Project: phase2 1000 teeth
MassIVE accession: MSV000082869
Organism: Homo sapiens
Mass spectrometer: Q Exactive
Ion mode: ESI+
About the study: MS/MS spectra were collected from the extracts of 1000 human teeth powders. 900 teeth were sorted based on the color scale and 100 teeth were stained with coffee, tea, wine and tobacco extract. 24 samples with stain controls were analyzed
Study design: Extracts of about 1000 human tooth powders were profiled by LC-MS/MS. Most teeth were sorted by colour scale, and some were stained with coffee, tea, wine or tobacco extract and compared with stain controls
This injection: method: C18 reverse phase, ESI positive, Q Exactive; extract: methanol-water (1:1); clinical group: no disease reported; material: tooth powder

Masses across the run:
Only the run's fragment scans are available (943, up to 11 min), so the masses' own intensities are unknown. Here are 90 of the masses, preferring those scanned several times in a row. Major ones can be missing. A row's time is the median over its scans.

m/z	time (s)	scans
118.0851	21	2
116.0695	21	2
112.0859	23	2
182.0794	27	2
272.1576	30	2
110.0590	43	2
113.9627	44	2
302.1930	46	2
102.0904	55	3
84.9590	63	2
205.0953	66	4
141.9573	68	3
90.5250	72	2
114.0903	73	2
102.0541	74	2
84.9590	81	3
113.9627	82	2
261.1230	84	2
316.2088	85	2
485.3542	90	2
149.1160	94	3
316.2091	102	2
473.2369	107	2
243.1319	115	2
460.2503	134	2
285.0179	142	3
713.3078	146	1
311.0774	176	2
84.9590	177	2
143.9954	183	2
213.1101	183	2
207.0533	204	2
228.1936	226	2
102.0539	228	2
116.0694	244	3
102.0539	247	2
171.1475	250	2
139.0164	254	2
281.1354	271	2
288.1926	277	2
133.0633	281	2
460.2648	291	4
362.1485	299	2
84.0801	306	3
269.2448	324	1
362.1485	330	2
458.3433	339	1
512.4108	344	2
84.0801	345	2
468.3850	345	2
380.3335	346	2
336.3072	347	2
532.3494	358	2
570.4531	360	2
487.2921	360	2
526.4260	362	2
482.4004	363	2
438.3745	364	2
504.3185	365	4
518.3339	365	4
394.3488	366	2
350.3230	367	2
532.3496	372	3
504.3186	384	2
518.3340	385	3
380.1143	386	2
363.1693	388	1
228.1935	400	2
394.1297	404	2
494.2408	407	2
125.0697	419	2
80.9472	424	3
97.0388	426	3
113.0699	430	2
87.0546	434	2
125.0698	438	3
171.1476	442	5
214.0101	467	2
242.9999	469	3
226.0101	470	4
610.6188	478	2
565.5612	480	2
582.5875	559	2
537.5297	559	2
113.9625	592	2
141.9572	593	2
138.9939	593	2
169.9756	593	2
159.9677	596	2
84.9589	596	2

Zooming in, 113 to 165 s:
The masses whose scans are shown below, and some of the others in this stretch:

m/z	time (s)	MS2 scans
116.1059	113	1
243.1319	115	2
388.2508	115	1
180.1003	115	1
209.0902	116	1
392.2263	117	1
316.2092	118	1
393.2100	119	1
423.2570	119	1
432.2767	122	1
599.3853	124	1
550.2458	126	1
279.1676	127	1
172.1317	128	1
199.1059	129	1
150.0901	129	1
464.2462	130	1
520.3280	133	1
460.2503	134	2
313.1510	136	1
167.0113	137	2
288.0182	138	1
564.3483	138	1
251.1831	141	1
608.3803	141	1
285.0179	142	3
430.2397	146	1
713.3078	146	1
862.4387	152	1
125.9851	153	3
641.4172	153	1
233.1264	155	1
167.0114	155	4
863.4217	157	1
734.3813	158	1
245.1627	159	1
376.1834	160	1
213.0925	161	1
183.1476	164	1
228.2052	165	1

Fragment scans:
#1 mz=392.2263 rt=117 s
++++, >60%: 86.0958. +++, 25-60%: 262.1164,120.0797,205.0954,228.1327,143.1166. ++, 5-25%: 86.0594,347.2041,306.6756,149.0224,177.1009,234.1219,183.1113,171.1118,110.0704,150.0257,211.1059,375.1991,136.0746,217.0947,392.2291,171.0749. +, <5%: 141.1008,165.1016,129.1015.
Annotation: Ion C19H30N5O4+, likely [M+H]+ of C19H29N5O4; structure open.
Annotated peaks: 392.2291 = precursor | 375.1991 = C19H27N4O4+ loss of NH3 | 347.2041 = C18H27N4O3+ loss of CH3NO | 262.1164 = C13H16N3O3+ | 234.1219 = C12H16N3O2+ | 228.1327 = C10H18N3O3+ | 217.0947 = C12H13N2O2+ | 211.1059 = C10H15N2O3+ | 205.0954 = C11H13N2O2+ | 183.1113 = C9H15N2O2+ | 177.1009 = C10H13N2O+ | 171.1118 = C8H15N2O2+ | 171.0749 = C7H11N2O3+ | 149.0224 = C8H5O3+ | 143.1166 = C7H15N2O+ | 141.1008 = C7H13N2O+ | 136.0746 = C8H10NO+ | 120.0797 = C8H10N+ | 110.0704 = C5H8N3+ | 86.0958 = C5H12N+ | 86.0594 = C4H8NO+

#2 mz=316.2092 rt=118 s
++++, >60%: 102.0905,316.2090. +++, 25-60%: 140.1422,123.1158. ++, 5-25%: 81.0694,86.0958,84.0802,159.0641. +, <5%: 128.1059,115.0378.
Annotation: Ion C16H30NO5+, likely [M+H]+ of C16H29NO5; structure open. Likely class: Fatty Acyls.
Annotated peaks: 316.2090 = precursor | 159.0641 = C7H11O4+ | 140.1422 = C9H18N+ | 128.1059 = C7H14NO+ | 123.1158 = C9H15+ | 115.0378 = C5H7O3+ | 102.0905 = C5H12NO+ | 86.0958 = C5H12N+ | 84.0802 = C5H10N+ | 81.0694 = C6H9+
Possible structures for C16H29NO5 [M+H]+ (probability): COC(=O)CCC(=O)OCCN1C(C)(C)CC(O)CC1(C)C (0.50) | C=C(CC(=O)OC)OOCCN1C(C)(C)CC(O)CC1(C)C (0.06) | not listed (0.44)

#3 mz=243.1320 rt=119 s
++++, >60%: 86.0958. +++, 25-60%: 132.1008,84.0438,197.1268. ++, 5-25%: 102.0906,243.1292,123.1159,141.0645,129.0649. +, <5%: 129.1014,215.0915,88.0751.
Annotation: Ion formula C11H19N2O4+; adduct and structure open. Likely class: Carboxylic acids and derivatives.
Annotated peaks: 243.1292 = precursor | 197.1268 = C10H17N2O2+ loss of CH2O2 | 141.0645 = C6H9N2O2+ | 132.1008 = C6H14NO2+ | 129.1014 = C6H13N2O+ | 129.0649 = C5H9N2O2+ | 123.1159 = C9H15+ | 102.0906 = C5H12NO+ | 86.0958 = C5H12N+ | 84.0438 = C4H6NO+
Possible structures (probability): Pyroglutamylleucine, CC(C)CC(NC(=O)C1CCC(=O)N1)C(=O)O as [M+H]+ (0.22) | CC(C)CC1NC(=O)C(CCC(=O)O)NC1=O as [M+H]+ (0.11) | Glu-Leu, CC(C)CC(NC(=O)C(N)CCC(=O)O)C(=O)O as [M+H-H2O]+ (0.06) | PyroglutamylIsoleucine, CCC(C)C(NC(=O)C1CCC(=O)N1)C(=O)O as [M+H]+ (0.04) | not listed (0.57)

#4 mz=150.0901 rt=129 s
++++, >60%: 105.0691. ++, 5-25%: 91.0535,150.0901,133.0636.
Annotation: Ion formula C9H12NO+; adduct and structure open. Likely class: Benzene and substituted derivatives.
Annotated peaks: 150.0901 = precursor | 133.0636 = C9H9O+ loss of NH3 | 105.0691 = C8H9+ loss of CH3NO | 91.0535 = C7H7+ loss of C2H5NO

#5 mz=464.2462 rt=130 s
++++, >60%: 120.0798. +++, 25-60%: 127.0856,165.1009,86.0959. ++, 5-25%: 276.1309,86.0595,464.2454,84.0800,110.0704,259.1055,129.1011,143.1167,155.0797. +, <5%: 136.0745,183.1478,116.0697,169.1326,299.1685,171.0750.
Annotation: Ion C22H34N5O6+, likely [M+H]+ of C22H33N5O6; structure open. Likely class: Polypeptides.
Annotated peaks: 464.2454 = precursor | 259.1055 = C14H15N2O3+ | 183.1478 = C10H19N2O+ | 165.1009 = C9H13N2O+ | 155.0797 = C7H11N2O2+ | 143.1167 = C7H15N2O+ | 136.0745 = C8H10NO+ | 129.1011 = C6H13N2O+ | 127.0856 = C6H11N2O+ | 120.0798 = C8H10N+ | 116.0697 = C5H10NO2+ | 110.0704 = C5H8N3+ | 86.0959 = C5H12N+ | 86.0595 = C4H8NO+ | 84.0800 = C5H10N+

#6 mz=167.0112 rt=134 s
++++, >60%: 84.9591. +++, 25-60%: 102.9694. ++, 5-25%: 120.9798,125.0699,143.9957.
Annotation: Likely inorganic or metal-containing ion.

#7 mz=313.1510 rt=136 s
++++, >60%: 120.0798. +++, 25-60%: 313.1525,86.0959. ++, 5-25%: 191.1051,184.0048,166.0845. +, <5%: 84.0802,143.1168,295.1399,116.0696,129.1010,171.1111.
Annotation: Phe-Phe, NC(Cc1ccccc1)C(=O)NC(Cc1ccccc1)C(=O)O or a close isomer (C18H20N2O3, [M+H]+). Likely class: Carboxylic acids and derivatives.
Annotated peaks: 313.1525 = precursor | 191.1051 = C12H15O2+ | 166.0845 = C9H12NO2+ | 143.1168 = C7H15N2O+ | 120.0798 = C8H10N+ | 86.0959 = C5H12N+ | 84.0802 = C5H10N+

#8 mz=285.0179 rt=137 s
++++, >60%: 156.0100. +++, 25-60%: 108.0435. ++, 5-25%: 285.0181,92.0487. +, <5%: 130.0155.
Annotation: [M+H]+ of Sulfachloropyridazine (C10H9ClN4O2S); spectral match. Nc1ccc(S(=O)(=O)Nc2ccc(Cl)nn2)cc1.
Annotated peaks: 285.0181 = precursor | 156.0100 = C6H6NO2S+ (*S(=O)(=O)c1ccc(N)cc1) | 130.0155 = C4H5ClN3+ (*Nc1ccc(Cl)nn1) | 108.0435 = C6H6NO+ | 92.0487 = C6H6N+ (*c1ccc(N)cc1)

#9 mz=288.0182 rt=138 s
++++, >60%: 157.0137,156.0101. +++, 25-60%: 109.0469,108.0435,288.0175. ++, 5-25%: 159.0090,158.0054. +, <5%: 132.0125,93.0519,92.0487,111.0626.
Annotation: [M+H]+ of C10H10ClN3O3S, probably Cc1onc(NS(=O)(=O)c2ccc(N)cc2)c1Cl.
Annotated peaks: 288.0175 = precursor | 159.0090 = C6H7O3S+ | 156.0101 = C6H6NO2S+ (*S(=O)(=O)c1ccc(N)cc1) | 108.0435 = C6H6NO+ | 92.0487 = C6H6N+ (*c1ccc(N)cc1)
Possible structures for C10H10ClN3O3S [M+H]+ (probability): Cc1onc(NS(=O)(=O)c2ccc(N)cc2)c1Cl (0.73) | not listed (0.27)

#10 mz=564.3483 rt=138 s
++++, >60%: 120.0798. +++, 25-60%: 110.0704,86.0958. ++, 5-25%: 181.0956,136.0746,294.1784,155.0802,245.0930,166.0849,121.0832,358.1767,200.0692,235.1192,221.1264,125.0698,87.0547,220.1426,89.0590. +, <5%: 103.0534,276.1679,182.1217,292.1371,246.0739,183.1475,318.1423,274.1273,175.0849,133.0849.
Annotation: Low-mass fragments fit 155.0802 C7H11N2O2+, 136.0746 C8H10NO+, 125.0698 C6H9N2O+, 120.0798 C8H10N+, 110.0704 C5H8N3+, 89.0590 C4H9O2+, 87.0547 C3H7N2O+, 86.0958 C5H12N+. No formula scored well. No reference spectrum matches.

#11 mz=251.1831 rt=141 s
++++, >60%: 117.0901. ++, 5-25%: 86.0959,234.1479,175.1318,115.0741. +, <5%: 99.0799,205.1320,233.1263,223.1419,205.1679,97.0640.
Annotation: Low-mass fragments fit 117.0901 C6H13O2+, 86.0959 C5H12N+. No formula scored well. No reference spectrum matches.

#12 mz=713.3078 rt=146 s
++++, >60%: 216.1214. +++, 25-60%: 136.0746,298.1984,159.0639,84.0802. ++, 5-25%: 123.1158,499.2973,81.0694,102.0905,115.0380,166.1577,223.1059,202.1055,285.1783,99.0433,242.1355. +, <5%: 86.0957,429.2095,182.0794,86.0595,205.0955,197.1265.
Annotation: Ion C34H45N6O11+, likely [M+H]+ of C34H44N6O11; structure open.
Annotated peaks: 298.1984 = C16H28NO4+ | 285.1783 = C14H25N2O4+ | 223.1059 = C11H15N2O3+ | 216.1214 = C10H18NO4+ | 202.1055 = C9H16NO4+ | 166.1577 = C11H20N+ | 159.0639 = C7H11O4+ | 136.0746 = C8H10NO+ | 123.1158 = C9H15+ | 115.0380 = C5H7O3+ | 102.0905 = C5H12NO+ | 99.0433 = C5H7O2+ | 86.0957 = C5H12N+ | 84.0802 = C5H10N+ | 81.0694 = C6H9+
Possible structures for C34H44N6O11 [M+H]+ (probability): CC(C)CC(NC(=O)C1CCC(=O)N1)C(=O)NC(CO)C(=O)NC(Cc1ccc(O)cc1)C(=O)NCC(=O)NC(Cc1ccc(O)cc1)C(=O)O (in silico) (0.14) | CCC(C)C(NC(=O)C1CCC(=O)N1)C(=O)NC(CO)C(=O)NC(Cc1ccc(O)cc1)C(=O)NCC(=O)NC(Cc1ccc(O)cc1)C(=O)O (in silico) (0.04) | not listed (0.82)

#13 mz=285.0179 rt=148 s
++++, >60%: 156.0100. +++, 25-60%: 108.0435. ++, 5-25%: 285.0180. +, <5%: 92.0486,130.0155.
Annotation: Sulfachloropyridazine, Nc1ccc(S(=O)(=O)Nc2ccc(Cl)nn2)cc1; C10H9ClN4O2S, [M+H]+. No standard was run. Likely class: Benzene and substituted derivatives.
Annotated peaks: 285.0180 = precursor | 156.0100 = C6H6NO2S+ (*S(=O)(=O)c1ccc(N)cc1) | 108.0435 = C6H6NO+
Possible structures for C10H9ClN4O2S [M+H]+ (probability): Sulfachloropyridazine, Nc1ccc(S(=O)(=O)Nc2ccc(Cl)nn2)cc1 (0.91) | Sulfaclozine, Nc1ccc(S(=O)(=O)Nc2cncc(Cl)n2)cc1 (0.04) | not listed (0.05)

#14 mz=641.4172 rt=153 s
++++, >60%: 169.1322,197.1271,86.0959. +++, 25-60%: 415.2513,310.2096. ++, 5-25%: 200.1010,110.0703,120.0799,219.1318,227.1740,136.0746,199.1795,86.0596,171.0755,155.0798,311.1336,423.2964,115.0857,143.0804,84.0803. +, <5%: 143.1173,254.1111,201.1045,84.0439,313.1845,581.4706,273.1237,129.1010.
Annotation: Ion C31H57N6O8+, likely [M+H]+ of C31H56N6O8; structure open. Likely class: Polypeptides.
Annotated peaks: 415.2513 = C19H35N4O6+ | 310.2096 = C16H28N3O3+ | 254.1111 = C11H16N3O4+ | 227.1740 = C12H23N2O2+ | 219.1318 = C9H19N2O4+ | 200.1010 = C8H14N3O3+ | 199.1795 = C11H23N2O+ | 197.1271 = C10H17N2O2+ | 171.0755 = C7H11N2O3+ | 169.1322 = C9H17N2O+ | 155.0798 = C7H11N2O2+ | 143.1173 = C7H15N2O+ | 143.0804 = C6H11N2O2+ | 136.0746 = C8H10NO+ | 120.0799 = C8H10N+ | 115.0857 = C5H11N2O+ | 110.0703 = C5H8N3+ | 86.0959 = C5H12N+ | 86.0596 = C4H8NO+ | 84.0803 = C5H10N+

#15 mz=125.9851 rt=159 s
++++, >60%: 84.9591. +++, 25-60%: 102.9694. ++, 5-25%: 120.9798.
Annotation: Reads as calcium adduct ion (CaC3H4NO2+).

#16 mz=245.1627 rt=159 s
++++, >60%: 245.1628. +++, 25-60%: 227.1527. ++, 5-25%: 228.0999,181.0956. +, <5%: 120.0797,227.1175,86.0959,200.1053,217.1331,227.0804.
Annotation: Ion C15H21N2O+, likely [M+H]+ of C15H20N2O; structure open.
Annotated peaks: 245.1628 = precursor | 227.1527 = C15H19N2+ loss of H2O | 120.0797 = C8H10N+ | 86.0959 = C5H12N+

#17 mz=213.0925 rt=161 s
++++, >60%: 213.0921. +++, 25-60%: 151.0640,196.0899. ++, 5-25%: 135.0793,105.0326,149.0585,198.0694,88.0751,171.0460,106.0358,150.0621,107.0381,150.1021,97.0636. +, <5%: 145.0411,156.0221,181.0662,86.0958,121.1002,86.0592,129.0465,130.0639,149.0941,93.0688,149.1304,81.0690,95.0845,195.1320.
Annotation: Losses from the precursor: CH4O to 181.0662, C3H6 to 171.0460. Low-mass fragments fit 135.0793 C9H11O+, 121.1002 C9H13+, 97.0636 C6H9O+, 95.0845 C7H11+, 93.0688 C7H9+, 81.0690 C6H9+. No formula scored well. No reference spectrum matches.

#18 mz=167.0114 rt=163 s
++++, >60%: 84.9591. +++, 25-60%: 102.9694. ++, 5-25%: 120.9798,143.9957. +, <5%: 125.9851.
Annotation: Likely inorganic or metal-containing ion.

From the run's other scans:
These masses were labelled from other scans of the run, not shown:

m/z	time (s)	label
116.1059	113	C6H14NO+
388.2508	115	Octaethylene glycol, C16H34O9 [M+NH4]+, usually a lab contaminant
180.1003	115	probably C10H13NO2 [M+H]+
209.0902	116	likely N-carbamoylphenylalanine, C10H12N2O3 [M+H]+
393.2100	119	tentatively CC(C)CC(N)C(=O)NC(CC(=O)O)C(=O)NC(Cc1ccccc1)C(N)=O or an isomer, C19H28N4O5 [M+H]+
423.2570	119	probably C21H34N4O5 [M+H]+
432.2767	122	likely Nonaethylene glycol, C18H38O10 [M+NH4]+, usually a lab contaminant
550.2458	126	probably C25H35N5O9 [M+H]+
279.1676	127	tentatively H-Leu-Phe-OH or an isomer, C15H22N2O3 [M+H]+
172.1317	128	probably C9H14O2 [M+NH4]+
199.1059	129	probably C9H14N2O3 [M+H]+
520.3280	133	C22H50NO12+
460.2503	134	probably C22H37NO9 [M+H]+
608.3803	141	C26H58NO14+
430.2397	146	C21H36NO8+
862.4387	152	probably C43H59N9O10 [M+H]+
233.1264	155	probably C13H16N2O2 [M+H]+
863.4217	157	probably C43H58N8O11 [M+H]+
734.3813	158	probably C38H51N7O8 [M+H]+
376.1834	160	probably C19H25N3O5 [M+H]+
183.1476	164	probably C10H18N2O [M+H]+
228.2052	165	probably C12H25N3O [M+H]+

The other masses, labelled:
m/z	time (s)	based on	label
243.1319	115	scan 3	C11H19N2O4+
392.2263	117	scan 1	probably C19H29N5O4 [M+H]+
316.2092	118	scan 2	probably C16H29NO5 [M+H]+
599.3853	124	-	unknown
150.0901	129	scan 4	C9H12NO+
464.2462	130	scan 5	probably C22H33N5O6 [M+H]+
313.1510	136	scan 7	Phe-Phe or an isomer, C18H20N2O3 [M+H]+
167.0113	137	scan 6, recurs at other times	probably an inorganic or metal-containing ion (perhaps background, or a peak's tail)
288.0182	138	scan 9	likely Cc1onc(NS(=O)(=O)c2ccc(N)cc2)c1Cl, C10H10ClN3O3S [M+H]+, often an added standard
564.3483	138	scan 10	unknown
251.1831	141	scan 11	unknown
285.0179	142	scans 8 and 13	putatively Sulfachloropyridazine, C10H9ClN4O2S [M+H]+, often an added standard
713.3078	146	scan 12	probably C34H44N6O11 [M+H]+
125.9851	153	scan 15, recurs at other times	probably a calcium adduct ion (perhaps background, or a peak's tail)
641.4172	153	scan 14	probably C31H56N6O8 [M+H]+
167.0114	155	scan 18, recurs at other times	probably an inorganic or metal-containing ion (perhaps background, or a peak's tail)
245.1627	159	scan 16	probably C15H20N2O [M+H]+
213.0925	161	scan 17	unknown